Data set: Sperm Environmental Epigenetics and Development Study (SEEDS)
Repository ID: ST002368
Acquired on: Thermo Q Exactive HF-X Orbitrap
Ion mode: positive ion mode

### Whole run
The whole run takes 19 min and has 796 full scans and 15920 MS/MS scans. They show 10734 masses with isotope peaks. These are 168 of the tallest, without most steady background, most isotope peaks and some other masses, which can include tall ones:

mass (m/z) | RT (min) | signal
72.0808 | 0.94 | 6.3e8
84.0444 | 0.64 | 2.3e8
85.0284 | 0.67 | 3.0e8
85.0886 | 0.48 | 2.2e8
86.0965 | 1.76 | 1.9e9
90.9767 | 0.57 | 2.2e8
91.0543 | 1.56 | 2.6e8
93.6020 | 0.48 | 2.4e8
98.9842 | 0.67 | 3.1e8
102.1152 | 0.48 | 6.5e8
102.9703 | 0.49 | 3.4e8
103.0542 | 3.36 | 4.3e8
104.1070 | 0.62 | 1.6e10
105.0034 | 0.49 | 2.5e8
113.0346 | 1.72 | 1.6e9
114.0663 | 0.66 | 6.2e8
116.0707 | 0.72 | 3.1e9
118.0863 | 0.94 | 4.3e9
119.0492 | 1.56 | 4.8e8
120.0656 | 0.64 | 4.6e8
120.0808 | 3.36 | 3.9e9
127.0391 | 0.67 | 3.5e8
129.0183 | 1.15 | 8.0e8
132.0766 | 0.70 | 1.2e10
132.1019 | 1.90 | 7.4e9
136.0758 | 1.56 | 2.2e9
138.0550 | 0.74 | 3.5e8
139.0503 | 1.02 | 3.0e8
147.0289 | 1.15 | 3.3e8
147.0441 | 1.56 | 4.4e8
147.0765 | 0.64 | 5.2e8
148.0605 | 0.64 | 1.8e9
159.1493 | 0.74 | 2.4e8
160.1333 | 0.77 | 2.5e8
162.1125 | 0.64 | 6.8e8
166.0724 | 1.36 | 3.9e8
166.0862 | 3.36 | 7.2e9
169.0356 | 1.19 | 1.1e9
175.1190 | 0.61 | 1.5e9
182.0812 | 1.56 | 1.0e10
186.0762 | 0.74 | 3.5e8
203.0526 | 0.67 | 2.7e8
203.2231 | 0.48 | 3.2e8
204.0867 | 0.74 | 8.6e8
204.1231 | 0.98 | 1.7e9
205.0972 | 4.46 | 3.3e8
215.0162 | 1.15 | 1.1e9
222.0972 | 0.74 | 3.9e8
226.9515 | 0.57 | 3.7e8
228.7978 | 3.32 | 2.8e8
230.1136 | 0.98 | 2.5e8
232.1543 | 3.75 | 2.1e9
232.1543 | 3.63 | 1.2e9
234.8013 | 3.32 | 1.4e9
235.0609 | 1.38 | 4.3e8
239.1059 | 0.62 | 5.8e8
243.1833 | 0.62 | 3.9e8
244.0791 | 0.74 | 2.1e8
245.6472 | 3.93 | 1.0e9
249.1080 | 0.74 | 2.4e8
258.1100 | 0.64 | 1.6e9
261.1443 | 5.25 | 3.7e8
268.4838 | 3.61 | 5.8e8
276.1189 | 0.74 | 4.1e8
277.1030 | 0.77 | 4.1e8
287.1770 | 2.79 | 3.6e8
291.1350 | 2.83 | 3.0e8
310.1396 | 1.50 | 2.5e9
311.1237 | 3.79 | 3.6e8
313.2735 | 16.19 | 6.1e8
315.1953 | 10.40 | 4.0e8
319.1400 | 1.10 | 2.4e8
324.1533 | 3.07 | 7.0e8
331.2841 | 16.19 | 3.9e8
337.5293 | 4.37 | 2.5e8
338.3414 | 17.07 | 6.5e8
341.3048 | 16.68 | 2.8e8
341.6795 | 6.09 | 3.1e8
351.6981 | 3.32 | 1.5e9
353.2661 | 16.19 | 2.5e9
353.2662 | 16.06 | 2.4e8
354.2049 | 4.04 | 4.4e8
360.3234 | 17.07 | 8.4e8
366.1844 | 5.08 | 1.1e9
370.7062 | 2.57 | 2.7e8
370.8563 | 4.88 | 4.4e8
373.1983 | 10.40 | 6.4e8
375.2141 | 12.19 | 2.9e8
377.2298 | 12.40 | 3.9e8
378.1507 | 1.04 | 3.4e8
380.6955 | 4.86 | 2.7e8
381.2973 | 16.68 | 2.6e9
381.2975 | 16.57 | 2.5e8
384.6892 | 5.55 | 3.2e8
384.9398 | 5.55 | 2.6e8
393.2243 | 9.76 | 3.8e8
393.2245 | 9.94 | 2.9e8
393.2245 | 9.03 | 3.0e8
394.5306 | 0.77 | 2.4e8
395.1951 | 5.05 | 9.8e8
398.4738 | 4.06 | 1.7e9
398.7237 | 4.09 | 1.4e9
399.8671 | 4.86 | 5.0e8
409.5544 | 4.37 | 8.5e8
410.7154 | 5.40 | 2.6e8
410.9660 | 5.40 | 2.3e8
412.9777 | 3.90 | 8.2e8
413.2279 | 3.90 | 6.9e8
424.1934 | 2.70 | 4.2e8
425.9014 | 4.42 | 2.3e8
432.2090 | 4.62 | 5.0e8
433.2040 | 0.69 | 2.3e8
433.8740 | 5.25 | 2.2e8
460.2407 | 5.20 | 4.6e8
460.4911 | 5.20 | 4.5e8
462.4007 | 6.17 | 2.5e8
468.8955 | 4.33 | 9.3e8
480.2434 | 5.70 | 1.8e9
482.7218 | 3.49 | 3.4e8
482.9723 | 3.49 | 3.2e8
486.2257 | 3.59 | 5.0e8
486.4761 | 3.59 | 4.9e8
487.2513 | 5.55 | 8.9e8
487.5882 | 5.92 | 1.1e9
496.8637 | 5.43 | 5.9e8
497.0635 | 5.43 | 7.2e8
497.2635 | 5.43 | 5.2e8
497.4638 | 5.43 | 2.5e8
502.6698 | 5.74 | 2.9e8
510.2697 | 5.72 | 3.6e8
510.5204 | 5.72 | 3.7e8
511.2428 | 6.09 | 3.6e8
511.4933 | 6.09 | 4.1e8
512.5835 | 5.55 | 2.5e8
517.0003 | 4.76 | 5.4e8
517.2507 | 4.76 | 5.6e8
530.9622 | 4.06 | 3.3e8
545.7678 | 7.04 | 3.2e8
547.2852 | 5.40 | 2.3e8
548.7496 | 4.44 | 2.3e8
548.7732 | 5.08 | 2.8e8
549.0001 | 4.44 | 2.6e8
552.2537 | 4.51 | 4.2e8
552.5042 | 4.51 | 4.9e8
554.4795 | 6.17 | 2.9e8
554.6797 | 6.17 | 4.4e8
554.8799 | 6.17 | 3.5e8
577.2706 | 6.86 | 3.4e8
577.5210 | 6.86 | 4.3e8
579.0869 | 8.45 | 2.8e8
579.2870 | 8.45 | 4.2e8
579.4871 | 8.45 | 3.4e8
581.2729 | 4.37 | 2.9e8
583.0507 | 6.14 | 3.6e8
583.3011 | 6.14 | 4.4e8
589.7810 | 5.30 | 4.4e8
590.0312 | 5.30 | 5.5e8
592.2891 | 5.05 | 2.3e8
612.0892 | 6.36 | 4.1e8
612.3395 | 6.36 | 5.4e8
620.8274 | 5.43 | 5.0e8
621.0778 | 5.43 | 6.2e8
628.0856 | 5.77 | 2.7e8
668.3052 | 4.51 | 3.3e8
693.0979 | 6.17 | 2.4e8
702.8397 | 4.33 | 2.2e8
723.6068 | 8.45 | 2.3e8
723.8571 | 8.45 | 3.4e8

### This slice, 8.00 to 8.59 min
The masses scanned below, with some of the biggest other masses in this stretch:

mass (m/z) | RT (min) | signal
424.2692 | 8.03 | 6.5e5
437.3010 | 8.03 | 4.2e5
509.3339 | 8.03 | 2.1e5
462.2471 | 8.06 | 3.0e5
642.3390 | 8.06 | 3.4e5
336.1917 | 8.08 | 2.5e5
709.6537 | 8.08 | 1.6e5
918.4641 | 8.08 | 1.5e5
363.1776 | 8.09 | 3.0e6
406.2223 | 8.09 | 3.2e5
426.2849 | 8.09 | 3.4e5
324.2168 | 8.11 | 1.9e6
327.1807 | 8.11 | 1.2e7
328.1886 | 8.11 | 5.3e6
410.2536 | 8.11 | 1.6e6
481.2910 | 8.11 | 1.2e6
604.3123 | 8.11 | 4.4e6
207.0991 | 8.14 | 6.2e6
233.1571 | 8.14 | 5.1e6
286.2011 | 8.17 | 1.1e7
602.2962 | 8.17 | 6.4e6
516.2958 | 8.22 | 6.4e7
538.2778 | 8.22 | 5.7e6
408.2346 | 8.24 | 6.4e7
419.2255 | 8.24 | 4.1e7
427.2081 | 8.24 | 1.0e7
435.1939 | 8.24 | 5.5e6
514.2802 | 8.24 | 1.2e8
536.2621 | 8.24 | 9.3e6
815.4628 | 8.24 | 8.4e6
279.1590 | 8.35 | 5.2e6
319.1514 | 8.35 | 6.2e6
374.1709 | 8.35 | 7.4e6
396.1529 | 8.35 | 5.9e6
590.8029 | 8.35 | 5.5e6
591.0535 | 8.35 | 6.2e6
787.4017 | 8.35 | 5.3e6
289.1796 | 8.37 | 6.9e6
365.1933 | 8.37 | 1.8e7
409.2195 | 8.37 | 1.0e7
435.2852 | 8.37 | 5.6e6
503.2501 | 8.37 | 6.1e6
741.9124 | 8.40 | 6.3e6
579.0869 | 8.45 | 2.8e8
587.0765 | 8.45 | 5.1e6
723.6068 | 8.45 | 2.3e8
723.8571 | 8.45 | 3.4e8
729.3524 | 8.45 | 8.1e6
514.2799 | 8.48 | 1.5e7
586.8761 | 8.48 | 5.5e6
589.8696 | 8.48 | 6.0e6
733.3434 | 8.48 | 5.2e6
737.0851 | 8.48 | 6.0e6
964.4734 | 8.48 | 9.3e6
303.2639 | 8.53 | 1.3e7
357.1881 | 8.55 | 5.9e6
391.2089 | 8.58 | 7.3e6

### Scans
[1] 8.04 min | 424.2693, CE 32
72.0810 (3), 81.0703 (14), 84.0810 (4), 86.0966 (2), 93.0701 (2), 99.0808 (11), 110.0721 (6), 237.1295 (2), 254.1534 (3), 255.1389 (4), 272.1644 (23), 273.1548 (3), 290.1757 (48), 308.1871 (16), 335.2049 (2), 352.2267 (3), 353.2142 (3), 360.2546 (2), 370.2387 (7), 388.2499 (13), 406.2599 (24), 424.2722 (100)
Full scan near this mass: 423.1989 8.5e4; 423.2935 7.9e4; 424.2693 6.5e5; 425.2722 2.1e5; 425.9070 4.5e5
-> Ion formula probably C23H38NO6+. Estimated probability 0.63.
Assigned peaks: 72.0810: C4H10N+ | 81.0703: C6H9+ | 84.0810: C5H10N+ | 86.0966: C5H12N+ | 93.0701: C7H9+ | 99.0808: C6H11O+ | 290.1757: C17H24NO3+ | 308.1871: C17H26NO4+ | 352.2267: C23H30NO2+ | 360.2546: C22H34NO3+ loss of CH2O2 + H2O | 370.2387: C23H32NO3+ loss of 3 H2O | 388.2499: C23H34NO4+ loss of 2 H2O | 406.2599: C23H36NO5+ loss of H2O | 424.2722: precursor

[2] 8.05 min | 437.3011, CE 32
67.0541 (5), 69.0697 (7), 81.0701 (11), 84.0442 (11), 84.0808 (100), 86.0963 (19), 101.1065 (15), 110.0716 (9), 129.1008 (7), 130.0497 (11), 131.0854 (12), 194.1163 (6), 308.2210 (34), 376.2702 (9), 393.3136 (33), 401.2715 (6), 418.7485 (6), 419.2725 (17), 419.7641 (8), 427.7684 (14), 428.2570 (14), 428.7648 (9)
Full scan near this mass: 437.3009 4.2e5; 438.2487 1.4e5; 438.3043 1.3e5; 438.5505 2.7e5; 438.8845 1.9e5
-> Low-mass fragments fit 131.0854 C10H11+, 130.0497 C5H8NO3+, 110.0716 C5H8N3+, 86.0963 C5H12N+, 84.0808 C5H10N+, 84.0442 C4H6NO+, 81.0701 C6H9+, 69.0697 C5H9+.

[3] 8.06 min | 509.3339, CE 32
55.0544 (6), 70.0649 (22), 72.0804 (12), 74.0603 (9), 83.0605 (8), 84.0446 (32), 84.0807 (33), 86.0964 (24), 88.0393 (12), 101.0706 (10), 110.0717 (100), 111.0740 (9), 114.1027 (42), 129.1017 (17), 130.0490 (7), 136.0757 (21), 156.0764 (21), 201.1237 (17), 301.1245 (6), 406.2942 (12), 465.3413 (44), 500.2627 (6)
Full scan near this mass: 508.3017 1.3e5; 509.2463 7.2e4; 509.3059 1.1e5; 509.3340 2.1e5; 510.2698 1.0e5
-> Low-mass fragments fit 156.0764 C6H10N3O2+, 136.0757 C8H10NO+, 114.1027 C5H12N3+, 110.0717 C5H8N3+, 101.0706 C4H9N2O+, 88.0393 C3H6NO2+, 86.0964 C5H12N+, 84.0807 C5H10N+, 84.0446 C4H6NO+, 83.0605 C4H7N2+, 74.0603 C3H8NO+, 72.0804 C4H10N+, 70.0649 C4H8N+, 55.0544 C4H7+.

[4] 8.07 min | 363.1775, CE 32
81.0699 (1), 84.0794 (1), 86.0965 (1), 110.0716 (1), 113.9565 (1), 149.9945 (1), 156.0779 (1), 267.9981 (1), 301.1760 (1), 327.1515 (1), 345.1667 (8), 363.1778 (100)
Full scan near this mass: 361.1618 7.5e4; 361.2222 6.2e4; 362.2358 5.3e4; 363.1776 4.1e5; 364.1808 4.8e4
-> Losses from the precursor: H2O to 345.1667. Low-mass fragments fit 110.0716 C5H8N3+, 86.0965 C5H12N+, 81.0699 C6H9+. Ranked ion formulas (unconfirmed): C16H23N6O4+, score 0.47; C15H27N2O8+, score 0.11.

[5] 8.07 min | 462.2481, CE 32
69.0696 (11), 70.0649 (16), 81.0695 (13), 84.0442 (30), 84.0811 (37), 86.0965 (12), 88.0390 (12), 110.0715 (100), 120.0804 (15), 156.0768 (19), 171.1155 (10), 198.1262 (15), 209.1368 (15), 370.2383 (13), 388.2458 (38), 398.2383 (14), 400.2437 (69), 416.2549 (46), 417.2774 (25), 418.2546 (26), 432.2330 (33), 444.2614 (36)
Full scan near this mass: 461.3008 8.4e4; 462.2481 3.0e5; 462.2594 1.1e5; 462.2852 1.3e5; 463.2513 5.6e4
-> Ion formula probably C25H36NO7+. This spectrum alone may not be enough to confirm it. The spectrum may be mixed.

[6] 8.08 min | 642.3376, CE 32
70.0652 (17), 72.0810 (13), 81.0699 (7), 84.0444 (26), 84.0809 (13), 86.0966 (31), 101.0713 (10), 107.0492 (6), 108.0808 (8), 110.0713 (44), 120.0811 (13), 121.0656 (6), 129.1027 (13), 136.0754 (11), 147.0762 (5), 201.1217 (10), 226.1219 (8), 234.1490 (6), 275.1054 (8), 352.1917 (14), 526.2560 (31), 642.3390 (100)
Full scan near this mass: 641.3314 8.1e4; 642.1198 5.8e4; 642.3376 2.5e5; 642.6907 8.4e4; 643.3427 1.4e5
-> Low-mass fragments fit 147.0762 C5H11N2O3+, 129.1027 C6H13N2O+, 120.0811 C8H10N+, 110.0713 C5H8N3+, 108.0808 C7H10N+, 107.0492 C7H7O+, 101.0713 C4H9N2O+, 86.0966 C5H12N+, 84.0809 C5H10N+, 84.0444 C4H6NO+, 81.0699 C6H9+, 72.0810 C4H10N+, 70.0652 C4H8N+. The spectrum may be mixed.

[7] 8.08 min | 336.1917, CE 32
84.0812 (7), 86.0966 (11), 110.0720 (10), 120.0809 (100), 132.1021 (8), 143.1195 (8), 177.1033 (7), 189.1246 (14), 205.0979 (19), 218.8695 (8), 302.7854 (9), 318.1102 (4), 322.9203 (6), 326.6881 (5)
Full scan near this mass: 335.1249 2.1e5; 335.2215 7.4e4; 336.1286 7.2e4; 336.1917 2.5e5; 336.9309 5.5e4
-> Likely formula C17H25N3O4 ([M+H]+, ion C17H26N3O4+). Estimated probability 0.97. Class: Polypeptides.
Assigned peaks: 84.0812: C5H10N+ | 86.0966: C5H12N+ | 110.0720: C5H8N3+ | 120.0809: C8H10N+ | 132.1021: C6H14NO2+ | 177.1033: C10H13N2O+ | 205.0979: C11H13N2O2+
Ranked candidates for C17H25N3O4 [M+H]+: Phe-Gly-Leu, CC(C)CC(NC(=O)CNC(=O)C(N)Cc1ccccc1)C(=O)O: 0.46 | Phe-Gly-Ile, CCC(C)C(NC(=O)CNC(=O)C(N)Cc1ccccc1)C(=O)O: 0.05 | other: 0.49

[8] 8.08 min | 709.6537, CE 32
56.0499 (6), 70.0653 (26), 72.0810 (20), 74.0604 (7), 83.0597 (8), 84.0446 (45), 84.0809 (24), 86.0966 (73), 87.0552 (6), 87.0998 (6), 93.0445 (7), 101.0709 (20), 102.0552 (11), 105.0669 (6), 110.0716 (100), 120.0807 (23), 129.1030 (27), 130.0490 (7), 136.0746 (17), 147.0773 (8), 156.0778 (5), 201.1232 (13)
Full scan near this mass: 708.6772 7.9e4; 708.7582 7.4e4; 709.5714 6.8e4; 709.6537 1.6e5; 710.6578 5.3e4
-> Low-mass fragments fit 129.1030 C6H13N2O+, 120.0807 C8H10N+, 110.0716 C5H8N3+, 102.0552 C4H8NO2+, 101.0709 C4H9N2O+, 93.0445 C5H5N2+, 87.0552 C3H7N2O+, 86.0966 C5H12N+, 84.0809 C5H10N+, 84.0446 C4H6NO+, 74.0604 C3H8NO+, 72.0810 C4H10N+, 70.0653 C4H8N+, 56.0499 C3H6N+.

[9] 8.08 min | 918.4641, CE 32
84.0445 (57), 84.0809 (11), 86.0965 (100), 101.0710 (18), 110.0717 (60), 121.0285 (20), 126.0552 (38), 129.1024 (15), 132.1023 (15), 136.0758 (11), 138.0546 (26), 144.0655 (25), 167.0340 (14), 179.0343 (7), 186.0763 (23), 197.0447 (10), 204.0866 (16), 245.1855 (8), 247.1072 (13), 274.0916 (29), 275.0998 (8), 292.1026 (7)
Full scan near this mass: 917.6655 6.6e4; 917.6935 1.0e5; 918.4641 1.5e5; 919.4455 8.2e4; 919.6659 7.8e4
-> Low-mass fragments fit 144.0655 C6H10NO3+, 136.0758 C8H10NO+, 132.1023 C6H14NO2+, 129.1024 C6H13N2O+, 126.0552 C6H8NO2+, 110.0717 C5H8N3+, 101.0710 C4H9N2O+, 86.0965 C5H12N+, 84.0809 C5H10N+, 84.0445 C4H6NO+.

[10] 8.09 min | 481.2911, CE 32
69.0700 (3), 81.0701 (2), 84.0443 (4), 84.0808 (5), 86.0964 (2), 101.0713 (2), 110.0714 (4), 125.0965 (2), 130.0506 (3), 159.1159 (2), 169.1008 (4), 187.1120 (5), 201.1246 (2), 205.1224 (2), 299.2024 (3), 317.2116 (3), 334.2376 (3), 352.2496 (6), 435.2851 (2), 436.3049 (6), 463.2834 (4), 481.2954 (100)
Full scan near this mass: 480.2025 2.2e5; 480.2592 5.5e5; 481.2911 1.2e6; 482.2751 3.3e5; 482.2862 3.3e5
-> Losses from the precursor: CH2O2 to 435.2851, C5H7NO3 to 352.2496. Low-mass fragments fit 169.1008 C13H13+, 130.0506 C5H8NO3+, 125.0965 C8H13O+, 110.0714 C5H8N3+, 101.0713 C4H9N2O+, 86.0964 C5H12N+, 84.0808 C5H10N+, 84.0443 C4H6NO+, 81.0701 C6H9+, 69.0700 C5H9+.

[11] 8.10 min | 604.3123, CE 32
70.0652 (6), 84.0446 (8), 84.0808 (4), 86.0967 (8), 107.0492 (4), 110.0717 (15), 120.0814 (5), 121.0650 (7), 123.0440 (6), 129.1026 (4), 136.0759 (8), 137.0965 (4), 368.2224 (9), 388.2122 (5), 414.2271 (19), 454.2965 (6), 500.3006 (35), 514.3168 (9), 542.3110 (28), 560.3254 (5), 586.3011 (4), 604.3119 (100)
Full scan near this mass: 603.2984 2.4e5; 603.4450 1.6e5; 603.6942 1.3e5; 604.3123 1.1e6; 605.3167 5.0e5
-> Losses from the precursor: H2O to 586.3011. Low-mass fragments fit 137.0965 C9H13O+, 136.0759 C8H10NO+, 129.1026 C6H13N2O+, 123.0440 C7H7O2+, 121.0650 C8H9O+, 120.0814 C8H10N+, 110.0717 C5H8N3+, 107.0492 C7H7O+, 86.0967 C5H12N+, 84.0808 C5H10N+, 84.0446 C4H6NO+, 70.0652 C4H8N+. Ranked ion formulas (unconfirmed): C33H42N5O6+, score 0.11.

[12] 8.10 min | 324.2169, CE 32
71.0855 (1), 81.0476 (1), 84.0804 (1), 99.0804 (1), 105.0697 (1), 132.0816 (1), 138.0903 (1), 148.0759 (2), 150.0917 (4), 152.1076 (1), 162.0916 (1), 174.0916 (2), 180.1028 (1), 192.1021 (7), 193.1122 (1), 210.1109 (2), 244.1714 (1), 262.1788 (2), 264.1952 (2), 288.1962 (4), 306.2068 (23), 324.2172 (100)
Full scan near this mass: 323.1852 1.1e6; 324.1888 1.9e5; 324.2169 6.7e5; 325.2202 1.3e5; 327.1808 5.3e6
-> Composition C18H30NO4+; not identified further. Estimated probability 0.99.
Assigned peaks: 71.0855: C5H11+ | 99.0804: C6H11O+ | 105.0697: C8H9+ | 148.0759: C9H10NO+ | 150.0917: C9H12NO+ | 174.0916: C11H12NO+ | 180.1028: C10H14NO2+ | 192.1021: C11H14NO2+ | 264.1952: C16H26NO2+ loss of C2H4O2 | 288.1962: C18H26NO2+ loss of 2 H2O | 306.2068: C18H28NO3+ loss of H2O | 324.2172: precursor

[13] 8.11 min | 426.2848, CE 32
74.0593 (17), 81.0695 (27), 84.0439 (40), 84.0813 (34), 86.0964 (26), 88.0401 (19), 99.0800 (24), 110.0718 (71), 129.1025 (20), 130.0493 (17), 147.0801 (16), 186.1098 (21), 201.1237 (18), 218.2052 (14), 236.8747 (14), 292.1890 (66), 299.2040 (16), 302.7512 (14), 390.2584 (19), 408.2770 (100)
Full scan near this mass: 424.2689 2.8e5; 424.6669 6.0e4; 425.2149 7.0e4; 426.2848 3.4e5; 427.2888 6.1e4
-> Ion formula probably C23H40NO6+. Estimated probability 0.61.
Assigned peaks: 74.0593: C3H8NO+ | 81.0695: C6H9+ | 84.0439: C4H6NO+ | 84.0813: C5H10N+ | 86.0964: C5H12N+ | 88.0401: C3H6NO2+ | 99.0800: C6H11O+ | 130.0493: C5H8NO3+ | 147.0801: C10H11O+
Ranked candidates for C23H39NO6 [M+H]+: Prostaglandin E2 serinol amide, CCCCCC(O)C=CC1C(O)CC(=O)C1CC=CCCCC(=O)NC(CO)CO: 0.16 | PGD2-dihydroxypropanylamine, CCCCCC(O)C=CC1C(=O)CC(O)C1CC=CCCCC(=O)NC(CO)CO: 0.06 | other: 0.78

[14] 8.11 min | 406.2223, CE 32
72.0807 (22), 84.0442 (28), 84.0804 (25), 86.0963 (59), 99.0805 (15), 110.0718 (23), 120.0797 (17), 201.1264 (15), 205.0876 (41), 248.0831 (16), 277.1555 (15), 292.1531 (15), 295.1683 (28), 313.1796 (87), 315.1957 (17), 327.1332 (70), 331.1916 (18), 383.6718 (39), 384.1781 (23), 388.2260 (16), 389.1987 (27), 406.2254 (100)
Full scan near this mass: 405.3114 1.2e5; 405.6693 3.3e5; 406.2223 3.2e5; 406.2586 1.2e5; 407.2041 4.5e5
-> Low-mass fragments fit 110.0718 C5H8N3+, 99.0805 C6H11O+, 86.0963 C5H12N+, 84.0804 C5H10N+, 84.0442 C4H6NO+, 72.0807 C4H10N+. The spectrum may be mixed.

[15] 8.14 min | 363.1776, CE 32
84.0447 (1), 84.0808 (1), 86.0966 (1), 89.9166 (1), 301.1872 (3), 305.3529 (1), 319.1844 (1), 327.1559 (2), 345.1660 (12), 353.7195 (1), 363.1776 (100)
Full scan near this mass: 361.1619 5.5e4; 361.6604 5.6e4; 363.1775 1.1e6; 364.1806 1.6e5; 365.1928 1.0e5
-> Ion formula probably C18H28NaO6+. A better scan would help confirm this.

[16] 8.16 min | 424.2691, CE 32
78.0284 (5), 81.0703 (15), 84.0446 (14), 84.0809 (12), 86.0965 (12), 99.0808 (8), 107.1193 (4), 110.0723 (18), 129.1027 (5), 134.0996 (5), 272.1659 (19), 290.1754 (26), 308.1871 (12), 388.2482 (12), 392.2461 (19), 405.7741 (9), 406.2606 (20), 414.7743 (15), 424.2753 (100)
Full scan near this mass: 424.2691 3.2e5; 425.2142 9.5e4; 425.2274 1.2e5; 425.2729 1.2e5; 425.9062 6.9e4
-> Losses from the precursor: 2 H2O to 388.2482. Low-mass fragments fit 129.1027 C6H13N2O+, 99.0808 C6H11O+, 86.0965 C5H12N+, 84.0809 C5H10N+, 84.0446 C4H6NO+, 81.0703 C6H9+.

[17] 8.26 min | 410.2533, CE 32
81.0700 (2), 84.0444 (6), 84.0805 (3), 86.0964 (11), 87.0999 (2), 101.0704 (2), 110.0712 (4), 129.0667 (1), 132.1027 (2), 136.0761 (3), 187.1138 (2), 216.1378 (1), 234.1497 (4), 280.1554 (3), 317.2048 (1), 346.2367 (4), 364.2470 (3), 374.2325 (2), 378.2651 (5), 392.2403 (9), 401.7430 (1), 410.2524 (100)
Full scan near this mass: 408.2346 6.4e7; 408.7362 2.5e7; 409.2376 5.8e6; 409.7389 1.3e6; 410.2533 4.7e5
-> Composition C22H36NO6+; not identified further. The spectrum may be mixed.

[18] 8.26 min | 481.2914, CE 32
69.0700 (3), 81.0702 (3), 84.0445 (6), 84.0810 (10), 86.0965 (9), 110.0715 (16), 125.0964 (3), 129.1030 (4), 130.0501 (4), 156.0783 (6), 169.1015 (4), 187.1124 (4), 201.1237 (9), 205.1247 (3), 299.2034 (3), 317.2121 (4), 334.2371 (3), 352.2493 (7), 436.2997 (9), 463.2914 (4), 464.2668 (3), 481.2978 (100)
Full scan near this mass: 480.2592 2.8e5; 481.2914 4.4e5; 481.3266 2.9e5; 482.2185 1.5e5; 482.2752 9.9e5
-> Losses from the precursor: C5H7NO3 to 352.2493. Low-mass fragments fit 169.1015 C13H13+, 130.0501 C5H8NO3+, 125.0964 C8H13O+, 110.0715 C5H8N3+, 86.0965 C5H12N+, 84.0810 C5H10N+, 84.0445 C4H6NO+, 81.0702 C6H9+, 69.0700 C5H9+. The spectrum may be mixed.

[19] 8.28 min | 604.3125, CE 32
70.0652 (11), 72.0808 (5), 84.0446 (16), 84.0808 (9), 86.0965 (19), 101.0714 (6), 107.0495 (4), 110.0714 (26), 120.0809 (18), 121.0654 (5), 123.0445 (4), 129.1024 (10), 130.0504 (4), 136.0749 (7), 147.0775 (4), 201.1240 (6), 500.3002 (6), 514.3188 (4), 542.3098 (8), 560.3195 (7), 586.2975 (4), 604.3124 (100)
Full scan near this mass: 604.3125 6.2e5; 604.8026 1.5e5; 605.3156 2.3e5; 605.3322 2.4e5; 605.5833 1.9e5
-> Low-mass fragments fit 130.0504 C5H8NO3+, 129.1024 C6H13N2O+, 123.0445 C7H7O2+, 121.0654 C8H9O+, 120.0809 C8H10N+, 110.0714 C5H8N3+, 107.0495 C7H7O+, 101.0714 C4H9N2O+, 86.0965 C5H12N+, 84.0808 C5H10N+, 84.0446 C4H6NO+, 72.0808 C4H10N+, 70.0652 C4H8N+. Ranked ion formulas (unconfirmed): C33H42N5O6+, score 0.20. The spectrum may be mixed.

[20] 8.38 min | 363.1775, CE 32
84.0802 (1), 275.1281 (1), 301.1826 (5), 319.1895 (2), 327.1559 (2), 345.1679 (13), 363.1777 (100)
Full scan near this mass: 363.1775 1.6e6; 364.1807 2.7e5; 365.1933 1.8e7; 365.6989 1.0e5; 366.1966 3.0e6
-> Likely formula C18H28O6 ([M+Na]+, ion C18H28NaO6+). Estimated probability 0.96.
Assigned peaks: 275.1281: C16H19O4+ | 319.1895: C17H28NaO4+ loss of CO2 | 345.1679: C18H26NaO5+ loss of H2O | 363.1777: precursor

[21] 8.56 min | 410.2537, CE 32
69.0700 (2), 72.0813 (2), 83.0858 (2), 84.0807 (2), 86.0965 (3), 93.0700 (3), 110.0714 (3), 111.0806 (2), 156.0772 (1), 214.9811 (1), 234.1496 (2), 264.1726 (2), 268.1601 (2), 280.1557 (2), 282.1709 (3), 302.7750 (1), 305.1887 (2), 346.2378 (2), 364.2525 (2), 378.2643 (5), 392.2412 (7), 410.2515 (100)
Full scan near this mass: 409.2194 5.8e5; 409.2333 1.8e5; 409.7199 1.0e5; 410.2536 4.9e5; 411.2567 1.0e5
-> Losses from the precursor: CH2O2 + H2O to 346.2378. Low-mass fragments fit 156.0772 C6H10N3O2+, 111.0806 C7H11O+, 110.0714 C5H8N3+, 93.0700 C7H9+, 86.0965 C5H12N+, 84.0807 C5H10N+, 83.0858 C6H11+, 72.0813 C4H10N+, 69.0700 C5H9+.

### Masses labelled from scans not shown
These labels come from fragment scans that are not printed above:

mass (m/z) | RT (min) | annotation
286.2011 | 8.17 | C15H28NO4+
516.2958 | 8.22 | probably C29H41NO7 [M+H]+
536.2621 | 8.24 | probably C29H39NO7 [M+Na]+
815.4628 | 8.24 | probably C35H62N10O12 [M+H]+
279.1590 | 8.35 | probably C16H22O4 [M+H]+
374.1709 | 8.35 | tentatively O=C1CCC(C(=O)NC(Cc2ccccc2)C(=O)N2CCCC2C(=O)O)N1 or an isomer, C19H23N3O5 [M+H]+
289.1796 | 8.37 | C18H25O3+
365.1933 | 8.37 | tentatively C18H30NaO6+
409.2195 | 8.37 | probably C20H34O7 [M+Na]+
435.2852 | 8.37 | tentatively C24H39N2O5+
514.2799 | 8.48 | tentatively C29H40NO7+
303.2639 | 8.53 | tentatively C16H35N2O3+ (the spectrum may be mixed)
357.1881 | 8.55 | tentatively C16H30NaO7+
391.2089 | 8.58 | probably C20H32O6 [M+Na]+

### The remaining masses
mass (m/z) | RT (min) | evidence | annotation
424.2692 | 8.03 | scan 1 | tentatively C23H38NO6+
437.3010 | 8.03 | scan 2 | unlabelled
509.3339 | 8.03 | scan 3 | unlabelled
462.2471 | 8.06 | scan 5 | tentatively C25H36NO7+ (the spectrum may be mixed)
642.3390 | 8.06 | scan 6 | unlabelled
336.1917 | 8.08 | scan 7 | probably C17H25N3O4 [M+H]+
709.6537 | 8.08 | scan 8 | unlabelled
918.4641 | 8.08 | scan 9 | unlabelled
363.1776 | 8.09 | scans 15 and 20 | probably C18H28O6 [M+Na]+
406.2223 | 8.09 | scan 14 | unlabelled
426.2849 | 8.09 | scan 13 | tentatively C23H40NO6+
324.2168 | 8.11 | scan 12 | C18H30NO4+
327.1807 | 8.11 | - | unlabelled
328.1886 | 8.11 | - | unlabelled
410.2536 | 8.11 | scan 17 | probably C22H36NO6+ (the spectrum may be mixed)
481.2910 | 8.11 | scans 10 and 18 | unlabelled
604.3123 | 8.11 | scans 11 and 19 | unlabelled
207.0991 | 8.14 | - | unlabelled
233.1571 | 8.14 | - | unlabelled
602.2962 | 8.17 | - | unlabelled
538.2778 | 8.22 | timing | probably [M+Na]+ of the molecule that gives 516.2958 (C29H41NO7)
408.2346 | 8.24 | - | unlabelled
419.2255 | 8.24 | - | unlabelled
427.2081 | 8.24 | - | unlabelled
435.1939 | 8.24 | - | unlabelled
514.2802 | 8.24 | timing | probably [M+H]+ of the molecule that gives 536.2621 (C29H39NO7)
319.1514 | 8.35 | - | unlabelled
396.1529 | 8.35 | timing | probably [M+Na]+ of the molecule that gives 374.1709 (C19H23N3O5)
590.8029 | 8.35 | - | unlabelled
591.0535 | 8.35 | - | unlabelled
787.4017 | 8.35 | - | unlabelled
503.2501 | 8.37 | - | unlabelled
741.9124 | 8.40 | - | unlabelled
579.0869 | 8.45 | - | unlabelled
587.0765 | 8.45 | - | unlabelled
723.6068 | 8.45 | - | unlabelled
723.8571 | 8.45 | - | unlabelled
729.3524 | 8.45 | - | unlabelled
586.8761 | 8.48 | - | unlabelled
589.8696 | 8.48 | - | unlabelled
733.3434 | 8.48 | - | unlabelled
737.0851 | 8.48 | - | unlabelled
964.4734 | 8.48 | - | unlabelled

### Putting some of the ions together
- At 8.22 min, 2 masses probably come from one molecule, C29H41NO7: 516.2958 [M+H]+ and 538.2778 [M+Na]+.
- At 8.24 min, 2 masses probably come from one molecule, C29H39NO7: 536.2621 [M+Na]+ and 514.2802 [M+H]+.
- At 8.35 min, 2 masses probably come from one molecule, tentatively O=C1CCC(C(=O)NC(Cc2ccccc2)C(=O)N2CCCC2C(=O)O)N1 or an isomer (C19H23N3O5): 374.1709 [M+H]+ and 396.1529 [M+Na]+.